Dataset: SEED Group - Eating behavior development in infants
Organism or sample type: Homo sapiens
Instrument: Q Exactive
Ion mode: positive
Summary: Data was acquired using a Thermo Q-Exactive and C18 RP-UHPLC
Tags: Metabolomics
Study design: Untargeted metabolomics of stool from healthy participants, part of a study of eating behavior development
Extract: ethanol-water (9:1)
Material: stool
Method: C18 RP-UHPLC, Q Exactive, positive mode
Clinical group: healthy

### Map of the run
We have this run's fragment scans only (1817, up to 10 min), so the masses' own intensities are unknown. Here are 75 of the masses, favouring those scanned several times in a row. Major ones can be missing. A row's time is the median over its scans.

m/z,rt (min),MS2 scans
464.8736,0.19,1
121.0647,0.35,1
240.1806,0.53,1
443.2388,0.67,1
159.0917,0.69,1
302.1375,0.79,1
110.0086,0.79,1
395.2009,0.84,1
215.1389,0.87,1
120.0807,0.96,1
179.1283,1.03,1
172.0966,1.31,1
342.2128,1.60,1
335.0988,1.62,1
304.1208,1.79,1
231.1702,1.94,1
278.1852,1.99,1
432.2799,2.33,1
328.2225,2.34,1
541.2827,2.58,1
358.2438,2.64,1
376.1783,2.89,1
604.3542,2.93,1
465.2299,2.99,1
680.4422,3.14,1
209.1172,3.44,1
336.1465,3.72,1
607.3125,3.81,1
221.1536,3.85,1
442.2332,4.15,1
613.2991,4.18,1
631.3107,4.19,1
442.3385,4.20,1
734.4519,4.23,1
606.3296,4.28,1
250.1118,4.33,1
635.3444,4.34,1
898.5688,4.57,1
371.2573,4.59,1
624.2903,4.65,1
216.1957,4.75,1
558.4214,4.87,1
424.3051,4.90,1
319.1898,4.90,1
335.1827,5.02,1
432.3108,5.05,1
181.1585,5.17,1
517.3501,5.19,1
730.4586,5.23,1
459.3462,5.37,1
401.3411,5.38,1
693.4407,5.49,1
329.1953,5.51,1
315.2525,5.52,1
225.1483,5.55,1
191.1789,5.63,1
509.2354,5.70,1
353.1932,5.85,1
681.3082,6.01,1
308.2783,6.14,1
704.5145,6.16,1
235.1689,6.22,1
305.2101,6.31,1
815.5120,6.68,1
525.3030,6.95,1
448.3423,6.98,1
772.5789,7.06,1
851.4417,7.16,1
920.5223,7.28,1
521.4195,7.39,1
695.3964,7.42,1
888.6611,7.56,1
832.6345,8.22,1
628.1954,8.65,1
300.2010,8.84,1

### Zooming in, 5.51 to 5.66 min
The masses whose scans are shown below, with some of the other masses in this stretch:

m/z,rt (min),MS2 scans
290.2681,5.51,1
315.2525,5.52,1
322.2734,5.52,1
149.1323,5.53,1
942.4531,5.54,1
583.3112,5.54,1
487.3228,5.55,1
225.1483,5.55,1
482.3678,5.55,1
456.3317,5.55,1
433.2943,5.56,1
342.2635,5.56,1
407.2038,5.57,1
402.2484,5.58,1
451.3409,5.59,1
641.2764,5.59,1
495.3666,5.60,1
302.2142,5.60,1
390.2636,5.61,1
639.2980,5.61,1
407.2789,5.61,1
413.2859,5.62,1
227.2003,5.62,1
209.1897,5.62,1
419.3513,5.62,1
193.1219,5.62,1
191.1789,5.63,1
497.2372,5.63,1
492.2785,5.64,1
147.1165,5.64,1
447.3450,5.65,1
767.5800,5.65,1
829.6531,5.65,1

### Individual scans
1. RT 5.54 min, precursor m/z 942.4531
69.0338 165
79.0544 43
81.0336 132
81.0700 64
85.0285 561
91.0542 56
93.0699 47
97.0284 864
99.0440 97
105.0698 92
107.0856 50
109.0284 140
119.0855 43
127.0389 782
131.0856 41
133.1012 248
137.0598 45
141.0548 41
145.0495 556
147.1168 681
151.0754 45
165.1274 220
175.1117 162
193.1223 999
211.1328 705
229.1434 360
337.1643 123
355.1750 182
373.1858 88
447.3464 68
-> By mass alone: 165.1274 C11H17O+, 147.1168 C11H15+, 133.1012 C10H13+, 127.0389 C6H7O3+, 109.0284 C6H5O2+, 107.0856 C8H11+, 105.0698 C8H9+, 99.0440 C5H7O2+, 97.0284 C5H5O2+, 91.0542 C7H7+, 85.0285 C4H5O2+, 81.0700 C6H9+, 81.0336 C5H5O+, 69.0338 C4H5O+.

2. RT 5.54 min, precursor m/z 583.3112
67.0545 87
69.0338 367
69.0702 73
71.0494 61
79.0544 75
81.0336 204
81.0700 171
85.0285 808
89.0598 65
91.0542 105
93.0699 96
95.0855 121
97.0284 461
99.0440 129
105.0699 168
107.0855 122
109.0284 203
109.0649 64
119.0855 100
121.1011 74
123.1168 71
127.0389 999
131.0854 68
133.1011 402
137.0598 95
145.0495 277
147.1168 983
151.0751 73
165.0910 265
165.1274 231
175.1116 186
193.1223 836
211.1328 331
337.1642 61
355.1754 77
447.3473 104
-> Composition C30H47O11+; not identified further.
Peaks:
- 355.1754 C18H27O7+
- 337.1642 C18H25O6+
- 211.1328 C12H19O3+
- 193.1223 C12H17O2+
- 175.1116 C12H15O+
- 165.1274 C11H17O+
- 165.0910 C10H13O2+
- 151.0751 C9H11O2+
- 147.1168 C11H15+
- 145.0495 C6H9O4+
- 137.0598 C8H9O2+
- 133.1011 C10H13+
- 131.0854 C10H11+
- 127.0389 C6H7O3+
- 123.1168 C9H15+
- 119.0855 C9H11+
- 109.0649 C7H9O+
- 109.0284 C6H5O2+
- 107.0855 C8H11+
- 105.0699 C8H9+
- 99.0440 C5H7O2+
- 97.0284 C5H5O2+
- 95.0855 C7H11+
- 93.0699 C7H9+
- 91.0542 C7H7+
- 89.0598 C4H9O2+
- 85.0285 C4H5O2+
- 81.0700 C6H9+
- 81.0336 C5H5O+
- 79.0544 C6H7+
- 71.0494 C4H7O+
- 69.0702 C5H9+
- 69.0338 C4H5O+
- 67.0545 C5H7+

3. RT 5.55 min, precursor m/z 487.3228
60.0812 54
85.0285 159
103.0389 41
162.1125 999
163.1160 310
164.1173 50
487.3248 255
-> Ion formula probably C24H48NaO8+. Another ion of the same compound would help confirm this. Much of the strong signal is not assigned to this ion.

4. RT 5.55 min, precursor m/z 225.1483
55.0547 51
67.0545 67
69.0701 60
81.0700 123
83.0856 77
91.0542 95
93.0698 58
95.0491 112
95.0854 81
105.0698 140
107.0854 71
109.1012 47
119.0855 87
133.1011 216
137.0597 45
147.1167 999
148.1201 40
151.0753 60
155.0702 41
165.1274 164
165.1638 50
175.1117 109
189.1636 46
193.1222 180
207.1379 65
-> Likely formula C13H20O3 ([M+H]+, ion C13H21O3+).
Peaks:
- 207.1379 C13H19O2+
- 193.1222 C12H17O2+
- 175.1117 C12H15O+
- 165.1274 C11H17O+
- 155.0702 C8H11O3+
- 151.0753 C9H11O2+
- 147.1167 C11H15+
- 137.0597 C8H9O2+
- 133.1011 C10H13+
- 119.0855 C9H11+
- 109.1012 C8H13+
- 107.0854 C8H11+
- 105.0698 C8H9+
- 95.0854 C7H11+
- 95.0491 C6H7O+
- 93.0698 C7H9+
- 91.0542 C7H7+
- 83.0856 C6H11+
- 81.0700 C6H9+
- 69.0701 C5H9+
- 67.0545 C5H7+
- 55.0547 C4H7+
Chance of each structure for C13H20O3 [M+H]+:
- 0.21 Methyl jasmonate, CCC=CCC1C(=O)CCC1CC(=O)OC
- 0.79 none of these

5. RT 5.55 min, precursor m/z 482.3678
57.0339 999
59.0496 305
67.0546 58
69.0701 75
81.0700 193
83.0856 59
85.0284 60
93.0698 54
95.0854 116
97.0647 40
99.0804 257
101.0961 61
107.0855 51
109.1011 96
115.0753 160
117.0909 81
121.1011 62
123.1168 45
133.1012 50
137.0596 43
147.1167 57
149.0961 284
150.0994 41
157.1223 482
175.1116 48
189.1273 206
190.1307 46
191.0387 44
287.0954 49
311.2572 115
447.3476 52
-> Likely formula C24H48O8 ([M+NH4]+, ion C24H52NO8+).
Peaks:
- 189.1273 C13H17O+
- 175.1116 C12H15O+
- 157.1223 C9H17O2+
- 149.0961 C10H13O+
- 147.1167 C11H15+
- 137.0596 C8H9O2+
- 133.1012 C10H13+
- 123.1168 C9H15+
- 117.0909 C6H13O2+
- 115.0753 C6H11O2+
- 109.1011 C8H13+
- 107.0855 C8H11+
- 101.0961 C6H13O+
- 99.0804 C6H11O+
- 97.0647 C6H9O+
- 95.0854 C7H11+
- 93.0698 C7H9+
- 85.0284 C4H5O2+
- 83.0856 C6H11+
- 81.0700 C6H9+
- 69.0701 C5H9+
- 67.0546 C5H7+
- 59.0496 C3H7O+
- 57.0339 C3H5O+
Chance of each structure for C24H48O8 [M+NH4]+:
- 0.10 C=CCOCC(C)OCC(C)OCC(C)OCC(C)OCC(C)OCC(C)OCC(C)O (in silico)
- 0.08 1,5,9,13,17,21,25,29-octaoxacyclodotriacontane, C1COCCCOCCCOCCCOCCCOCCCOCCCOCCCOC1
- 0.82 none of these

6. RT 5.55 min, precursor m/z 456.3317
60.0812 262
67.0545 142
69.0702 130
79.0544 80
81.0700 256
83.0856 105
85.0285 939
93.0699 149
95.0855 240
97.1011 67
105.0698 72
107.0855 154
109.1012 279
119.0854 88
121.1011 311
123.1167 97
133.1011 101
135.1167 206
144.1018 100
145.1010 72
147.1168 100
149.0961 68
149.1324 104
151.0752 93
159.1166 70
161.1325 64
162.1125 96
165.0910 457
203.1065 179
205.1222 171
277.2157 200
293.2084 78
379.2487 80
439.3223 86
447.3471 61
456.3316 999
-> Lipid: CAR 18:2;O2 (C25H45NO6, [M+H]+).
Peaks:
- 456.3316 C25H46NO6+ (precursor)
- 379.2487 C22H35O5+
- 277.2157 C18H29O2+
- 205.1222 C13H17O2+
- 203.1065 C13H15O2+
- 165.0910 C10H13O2+
- 162.1125 C7H16NO3+
- 161.1325 C12H17+
- 159.1166 C12H15+
- 151.0752 C9H11O2+
- 149.1324 C11H17+
- 149.0961 C10H13O+
- 147.1168 C11H15+
- 145.1010 C11H13+
- 144.1018 C7H14NO2+
- 135.1167 C10H15+
- 133.1011 C10H13+
- 123.1167 C9H15+
- 119.0854 C9H11+
- 109.1012 C8H13+
- 107.0855 C8H11+
- 105.0698 C8H9+
- 97.1011 C7H13+
- 95.0855 C7H11+
- 93.0699 C7H9+
- 85.0285 C4H5O2+
- 83.0856 C6H11+
- 81.0700 C6H9+
- 79.0544 C6H7+
- 69.0702 C5H9+
- 67.0545 C5H7+
- 60.0812 C3H10N+

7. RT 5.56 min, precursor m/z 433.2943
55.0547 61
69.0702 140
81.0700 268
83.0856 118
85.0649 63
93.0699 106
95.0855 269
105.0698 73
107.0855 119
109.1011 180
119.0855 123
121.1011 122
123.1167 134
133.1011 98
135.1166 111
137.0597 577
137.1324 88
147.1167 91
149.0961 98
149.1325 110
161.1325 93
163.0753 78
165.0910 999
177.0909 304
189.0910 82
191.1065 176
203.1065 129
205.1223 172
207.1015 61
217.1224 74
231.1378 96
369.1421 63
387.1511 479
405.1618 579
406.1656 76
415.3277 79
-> Composition C26H41O5+; not identified further.
Peaks:
- 231.1378 C15H19O2+
- 217.1224 C14H17O2+
- 207.1015 C12H15O3+
- 205.1223 C13H17O2+
- 203.1065 C13H15O2+
- 191.1065 C12H15O2+
- 189.0910 C12H13O2+
- 177.0909 C11H13O2+
- 165.0910 C10H13O2+
- 163.0753 C10H11O2+
- 161.1325 C12H17+
- 149.1325 C11H17+
- 149.0961 C10H13O+
- 147.1167 C11H15+
- 137.1324 C10H17+
- 137.0597 C8H9O2+
- 135.1166 C10H15+
- 133.1011 C10H13+
- 123.1167 C9H15+
- 119.0855 C9H11+
- 109.1011 C8H13+
- 107.0855 C8H11+
- 105.0698 C8H9+
- 95.0855 C7H11+
- 93.0699 C7H9+
- 85.0649 C5H9O+
- 83.0856 C6H11+
- 81.0700 C6H9+
- 69.0702 C5H9+
- 55.0547 C4H7+

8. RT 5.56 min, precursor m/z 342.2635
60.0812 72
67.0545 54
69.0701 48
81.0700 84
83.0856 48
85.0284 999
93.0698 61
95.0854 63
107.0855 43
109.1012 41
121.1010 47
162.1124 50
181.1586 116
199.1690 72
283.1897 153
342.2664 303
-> Level 3: CAR 12:1 | C19H35NO4 | [M+H]+.
Peaks:
- 342.2664 C19H36NO4+ (precursor)
- 283.1897 C16H27O4+
- 199.1690 C12H23O2+
- 181.1586 C12H21O+
- 162.1124 C7H16NO3+
- 109.1012 C8H13+
- 107.0855 C8H11+
- 95.0854 C7H11+
- 93.0698 C7H9+
- 85.0284 C4H5O2+
- 83.0856 C6H11+
- 81.0700 C6H9+
- 69.0701 C5H9+
- 67.0545 C5H7+
- 60.0812 C3H10N+

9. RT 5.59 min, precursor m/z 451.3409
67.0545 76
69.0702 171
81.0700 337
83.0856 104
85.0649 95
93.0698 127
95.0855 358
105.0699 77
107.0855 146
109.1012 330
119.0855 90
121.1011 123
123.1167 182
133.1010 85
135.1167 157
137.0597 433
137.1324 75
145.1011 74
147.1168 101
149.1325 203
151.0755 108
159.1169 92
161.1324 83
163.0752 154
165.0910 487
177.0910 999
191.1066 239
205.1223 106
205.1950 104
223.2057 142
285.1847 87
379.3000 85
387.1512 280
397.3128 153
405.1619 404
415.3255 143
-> Ion formula probably C27H47O5+.
Peaks:
- 379.3000 C27H39O+
- 223.2057 C15H27O+
- 205.1950 C15H25+
- 205.1223 C13H17O2+
- 191.1066 C12H15O2+
- 177.0910 C11H13O2+
- 165.0910 C10H13O2+
- 163.0752 C10H11O2+
- 161.1324 C12H17+
- 159.1169 C12H15+
- 151.0755 C9H11O2+
- 149.1325 C11H17+
- 147.1168 C11H15+
- 145.1011 C11H13+
- 137.1324 C10H17+
- 137.0597 C8H9O2+
- 135.1167 C10H15+
- 133.1010 C10H13+
- 123.1167 C9H15+
- 119.0855 C9H11+
- 109.1012 C8H13+
- 107.0855 C8H11+
- 105.0699 C8H9+
- 95.0855 C7H11+
- 93.0698 C7H9+
- 85.0649 C5H9O+
- 83.0856 C6H11+
- 81.0700 C6H9+
- 69.0702 C5H9+
- 67.0545 C5H7+

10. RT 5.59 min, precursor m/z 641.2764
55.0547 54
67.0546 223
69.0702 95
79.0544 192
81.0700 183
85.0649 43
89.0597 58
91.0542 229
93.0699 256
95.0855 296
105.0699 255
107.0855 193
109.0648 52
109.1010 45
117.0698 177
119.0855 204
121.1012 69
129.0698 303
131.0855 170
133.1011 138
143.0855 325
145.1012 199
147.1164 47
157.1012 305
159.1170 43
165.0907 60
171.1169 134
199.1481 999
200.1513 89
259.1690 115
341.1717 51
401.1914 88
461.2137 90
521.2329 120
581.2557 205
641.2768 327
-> Mass differences fit C2H4O2 to 581.2557. By mass alone: 171.1169 C13H15+, 157.1012 C12H13+, 145.1012 C11H13+, 143.0855 C11H11+, 133.1011 C10H13+, 131.0855 C10H11+, 129.0698 C10H9+, 119.0855 C9H11+, 117.0698 C9H9+, 109.0648 C7H9O+, 107.0855 C8H11+, 105.0699 C8H9+, 95.0855 C7H11+, 93.0699 C7H9+, 91.0542 C7H7+, 89.0597 C4H9O2+, 81.0700 C6H9+, 79.0544 C6H7+, 69.0702 C5H9+, 67.0546 C5H7+, 55.0547 C4H7+. Commonly read as 91.0542 (benzyl or tropylium), though other structures fit. Formula candidates: C26H45N2O16+ 0.43.

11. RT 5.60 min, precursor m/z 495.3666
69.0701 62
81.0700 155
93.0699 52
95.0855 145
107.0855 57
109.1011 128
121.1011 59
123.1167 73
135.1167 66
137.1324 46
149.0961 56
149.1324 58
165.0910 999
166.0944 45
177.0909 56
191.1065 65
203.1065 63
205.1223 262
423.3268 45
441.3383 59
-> Likely formula C29H50O6 ([M+H]+, ion C29H51O6+).
Peaks:
- 441.3383 C29H45O3+
- 423.3268 C29H43O2+
- 205.1223 C13H17O2+
- 203.1065 C13H15O2+
- 191.1065 C12H15O2+
- 177.0909 C11H13O2+
- 165.0910 C10H13O2+
- 149.1324 C11H17+
- 149.0961 C10H13O+
- 137.1324 C10H17+
- 135.1167 C10H15+
- 123.1167 C9H15+
- 109.1011 C8H13+
- 107.0855 C8H11+
- 95.0855 C7H11+
- 93.0699 C7H9+
- 81.0700 C6H9+
- 69.0701 C5H9+

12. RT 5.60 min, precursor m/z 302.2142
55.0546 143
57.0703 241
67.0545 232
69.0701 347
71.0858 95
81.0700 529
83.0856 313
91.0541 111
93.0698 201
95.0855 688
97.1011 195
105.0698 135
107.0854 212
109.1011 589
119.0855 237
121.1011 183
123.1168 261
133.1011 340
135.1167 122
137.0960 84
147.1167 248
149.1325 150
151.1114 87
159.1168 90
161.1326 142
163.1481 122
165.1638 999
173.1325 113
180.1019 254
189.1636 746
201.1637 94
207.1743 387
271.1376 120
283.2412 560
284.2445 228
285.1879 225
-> Ion formula probably C16H32NO2S+.
Peaks:
- 285.1879 C16H29O2S+
- 207.1743 C14H23O+
- 201.1637 C15H21+
- 189.1636 C14H21+
- 173.1325 C13H17+
- 165.1638 C12H21+
- 163.1481 C12H19+
- 161.1326 C12H17+
- 159.1168 C12H15+
- 151.1114 C10H15O+
- 149.1325 C11H17+
- 147.1167 C11H15+
- 137.0960 C9H13O+
- 135.1167 C10H15+
- 133.1011 C10H13+
- 123.1168 C9H15+
- 119.0855 C9H11+
- 109.1011 C8H13+
- 107.0854 C8H11+
- 105.0698 C8H9+
- 97.1011 C7H13+
- 95.0855 C7H11+
- 93.0698 C7H9+
- 91.0541 C7H7+
- 83.0856 C6H11+
- 81.0700 C6H9+
- 71.0858 C5H11+
- 69.0701 C5H9+
- 67.0545 C5H7+
- 57.0703 C4H9+
- 55.0546 C4H7+

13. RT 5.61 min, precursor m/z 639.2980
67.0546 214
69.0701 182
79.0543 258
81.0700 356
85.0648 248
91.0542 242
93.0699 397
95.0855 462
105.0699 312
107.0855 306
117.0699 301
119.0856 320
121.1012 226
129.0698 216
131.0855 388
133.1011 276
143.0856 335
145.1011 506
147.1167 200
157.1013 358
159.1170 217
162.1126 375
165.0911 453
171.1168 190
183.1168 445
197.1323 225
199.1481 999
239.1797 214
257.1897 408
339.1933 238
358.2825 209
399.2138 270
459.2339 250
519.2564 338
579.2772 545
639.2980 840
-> Likely formula C30H48O13 ([M+Na]+, ion C30H48NaO13+). Another ion of the same compound would help confirm this.
Peaks:
- 639.2980 C30H48NaO13+ (precursor)
- 579.2772 C28H44NaO11+
- 459.2339 C24H36NaO7+
- 399.2138 C22H32NaO5+
- 339.1933 C20H28NaO3+
- 257.1897 C18H25O+
- 239.1797 C18H23+
- 199.1481 C15H19+
- 197.1323 C15H17+
- 183.1168 C14H15+
- 171.1168 C13H15+
- 165.0911 C10H13O2+
- 159.1170 C12H15+
- 157.1013 C12H13+
- 147.1167 C11H15+
- 145.1011 C11H13+
- 143.0856 C11H11+
- 133.1011 C10H13+
- 131.0855 C10H11+
- 129.0698 C10H9+
- 119.0856 C9H11+
- 117.0699 C9H9+
- 107.0855 C8H11+
- 105.0699 C8H9+
- 95.0855 C7H11+
- 93.0699 C7H9+
- 91.0542 C7H7+
- 85.0648 C5H9O+
- 81.0700 C6H9+
- 79.0543 C6H7+
- 69.0701 C5H9+
- 67.0546 C5H7+

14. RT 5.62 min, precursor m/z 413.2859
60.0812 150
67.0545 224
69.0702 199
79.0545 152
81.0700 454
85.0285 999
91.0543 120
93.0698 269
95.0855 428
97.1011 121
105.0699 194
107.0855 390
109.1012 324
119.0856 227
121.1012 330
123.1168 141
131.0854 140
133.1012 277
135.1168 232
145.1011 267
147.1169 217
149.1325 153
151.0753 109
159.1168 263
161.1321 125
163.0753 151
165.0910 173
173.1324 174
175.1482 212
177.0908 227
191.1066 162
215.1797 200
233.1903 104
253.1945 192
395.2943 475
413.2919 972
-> By mass alone: 173.1324 C13H17+, 161.1321 C12H17+, 159.1168 C12H15+, 149.1325 C11H17+, 147.1169 C11H15+, 145.1011 C11H13+, 135.1168 C10H15+, 133.1012 C10H13+, 131.0854 C10H11+, 123.1168 C9H15+, 119.0856 C9H11+, 109.1012 C8H13+, 107.0855 C8H11+, 105.0699 C8H9+, 97.1011 C7H13+, 95.0855 C7H11+, 93.0698 C7H9+, 91.0543 C7H7+, 85.0285 C4H5O2+, 81.0700 C6H9+, 79.0545 C6H7+, 69.0702 C5H9+, 67.0545 C5H7+, 60.0812 C3H10N+. Commonly read as 85.0285 (the acylcarnitine marker), though other structures fit.

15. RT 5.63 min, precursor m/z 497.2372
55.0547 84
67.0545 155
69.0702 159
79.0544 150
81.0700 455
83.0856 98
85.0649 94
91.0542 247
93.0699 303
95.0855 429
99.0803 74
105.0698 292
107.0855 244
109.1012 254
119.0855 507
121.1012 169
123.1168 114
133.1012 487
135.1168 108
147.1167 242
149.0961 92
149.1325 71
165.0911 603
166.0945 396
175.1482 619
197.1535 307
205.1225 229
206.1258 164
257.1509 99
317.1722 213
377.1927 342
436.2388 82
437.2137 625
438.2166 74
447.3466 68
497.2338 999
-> By mass alone: 149.1325 C11H17+, 149.0961 C10H13O+, 147.1167 C11H15+, 135.1168 C10H15+, 133.1012 C10H13+, 123.1168 C9H15+, 119.0855 C9H11+, 109.1012 C8H13+, 107.0855 C8H11+, 105.0698 C8H9+, 99.0803 C6H11O+, 95.0855 C7H11+, 93.0699 C7H9+, 91.0542 C7H7+, 85.0649 C5H9O+, 83.0856 C6H11+, 81.0700 C6H9+, 79.0544 C6H7+, 69.0702 C5H9+, 67.0545 C5H7+, 55.0547 C4H7+. Commonly read as 91.0542 (benzyl or tropylium), though other structures fit.

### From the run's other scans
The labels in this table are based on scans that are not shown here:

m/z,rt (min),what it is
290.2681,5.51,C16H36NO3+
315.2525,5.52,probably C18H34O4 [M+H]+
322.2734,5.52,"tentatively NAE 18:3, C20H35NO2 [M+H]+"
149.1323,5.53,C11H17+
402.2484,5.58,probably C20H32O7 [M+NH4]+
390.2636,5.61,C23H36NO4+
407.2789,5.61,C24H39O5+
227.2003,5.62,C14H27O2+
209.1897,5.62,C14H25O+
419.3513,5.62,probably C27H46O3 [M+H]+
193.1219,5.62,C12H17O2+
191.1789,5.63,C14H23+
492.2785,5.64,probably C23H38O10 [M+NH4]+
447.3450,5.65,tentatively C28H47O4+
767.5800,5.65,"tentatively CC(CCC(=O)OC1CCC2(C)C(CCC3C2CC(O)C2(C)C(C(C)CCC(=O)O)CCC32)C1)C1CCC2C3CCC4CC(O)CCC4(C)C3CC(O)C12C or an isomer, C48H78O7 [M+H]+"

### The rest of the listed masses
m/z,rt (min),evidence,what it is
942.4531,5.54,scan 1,unknown
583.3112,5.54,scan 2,C30H47O11+
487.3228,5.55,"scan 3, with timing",probably [M+Na]+ of the molecule that gives 482.3678 (C24H48O8)
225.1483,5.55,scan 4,probably C13H20O3 [M+H]+
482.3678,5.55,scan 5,probably C24H48O8 [M+NH4]+
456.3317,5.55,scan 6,"CAR 18:2;O2, C25H45NO6 [M+H]+"
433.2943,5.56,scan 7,C26H41O5+
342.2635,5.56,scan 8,"CAR 12:1, C19H35NO4 [M+H]+"
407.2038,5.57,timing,probably [M+Na]+ of the molecule that gives 402.2484 (C20H32O7)
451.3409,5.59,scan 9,tentatively C27H47O5+
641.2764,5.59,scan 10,unknown
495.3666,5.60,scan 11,probably C29H50O6 [M+H]+
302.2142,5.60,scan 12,tentatively C16H32NO2S+
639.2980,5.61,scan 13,probably C30H48O13 [M+Na]+
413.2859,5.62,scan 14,unknown
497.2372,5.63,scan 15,unknown
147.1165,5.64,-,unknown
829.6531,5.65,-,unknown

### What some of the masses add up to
- At 5.55 min, 2 masses probably come from one molecule, C24H48O8: 482.3678 [M+NH4]+ and 487.3228 [M+Na]+.
- At 5.58 min, 2 masses probably come from one molecule, C20H32O7: 402.2484 [M+NH4]+ and 407.2038 [M+Na]+.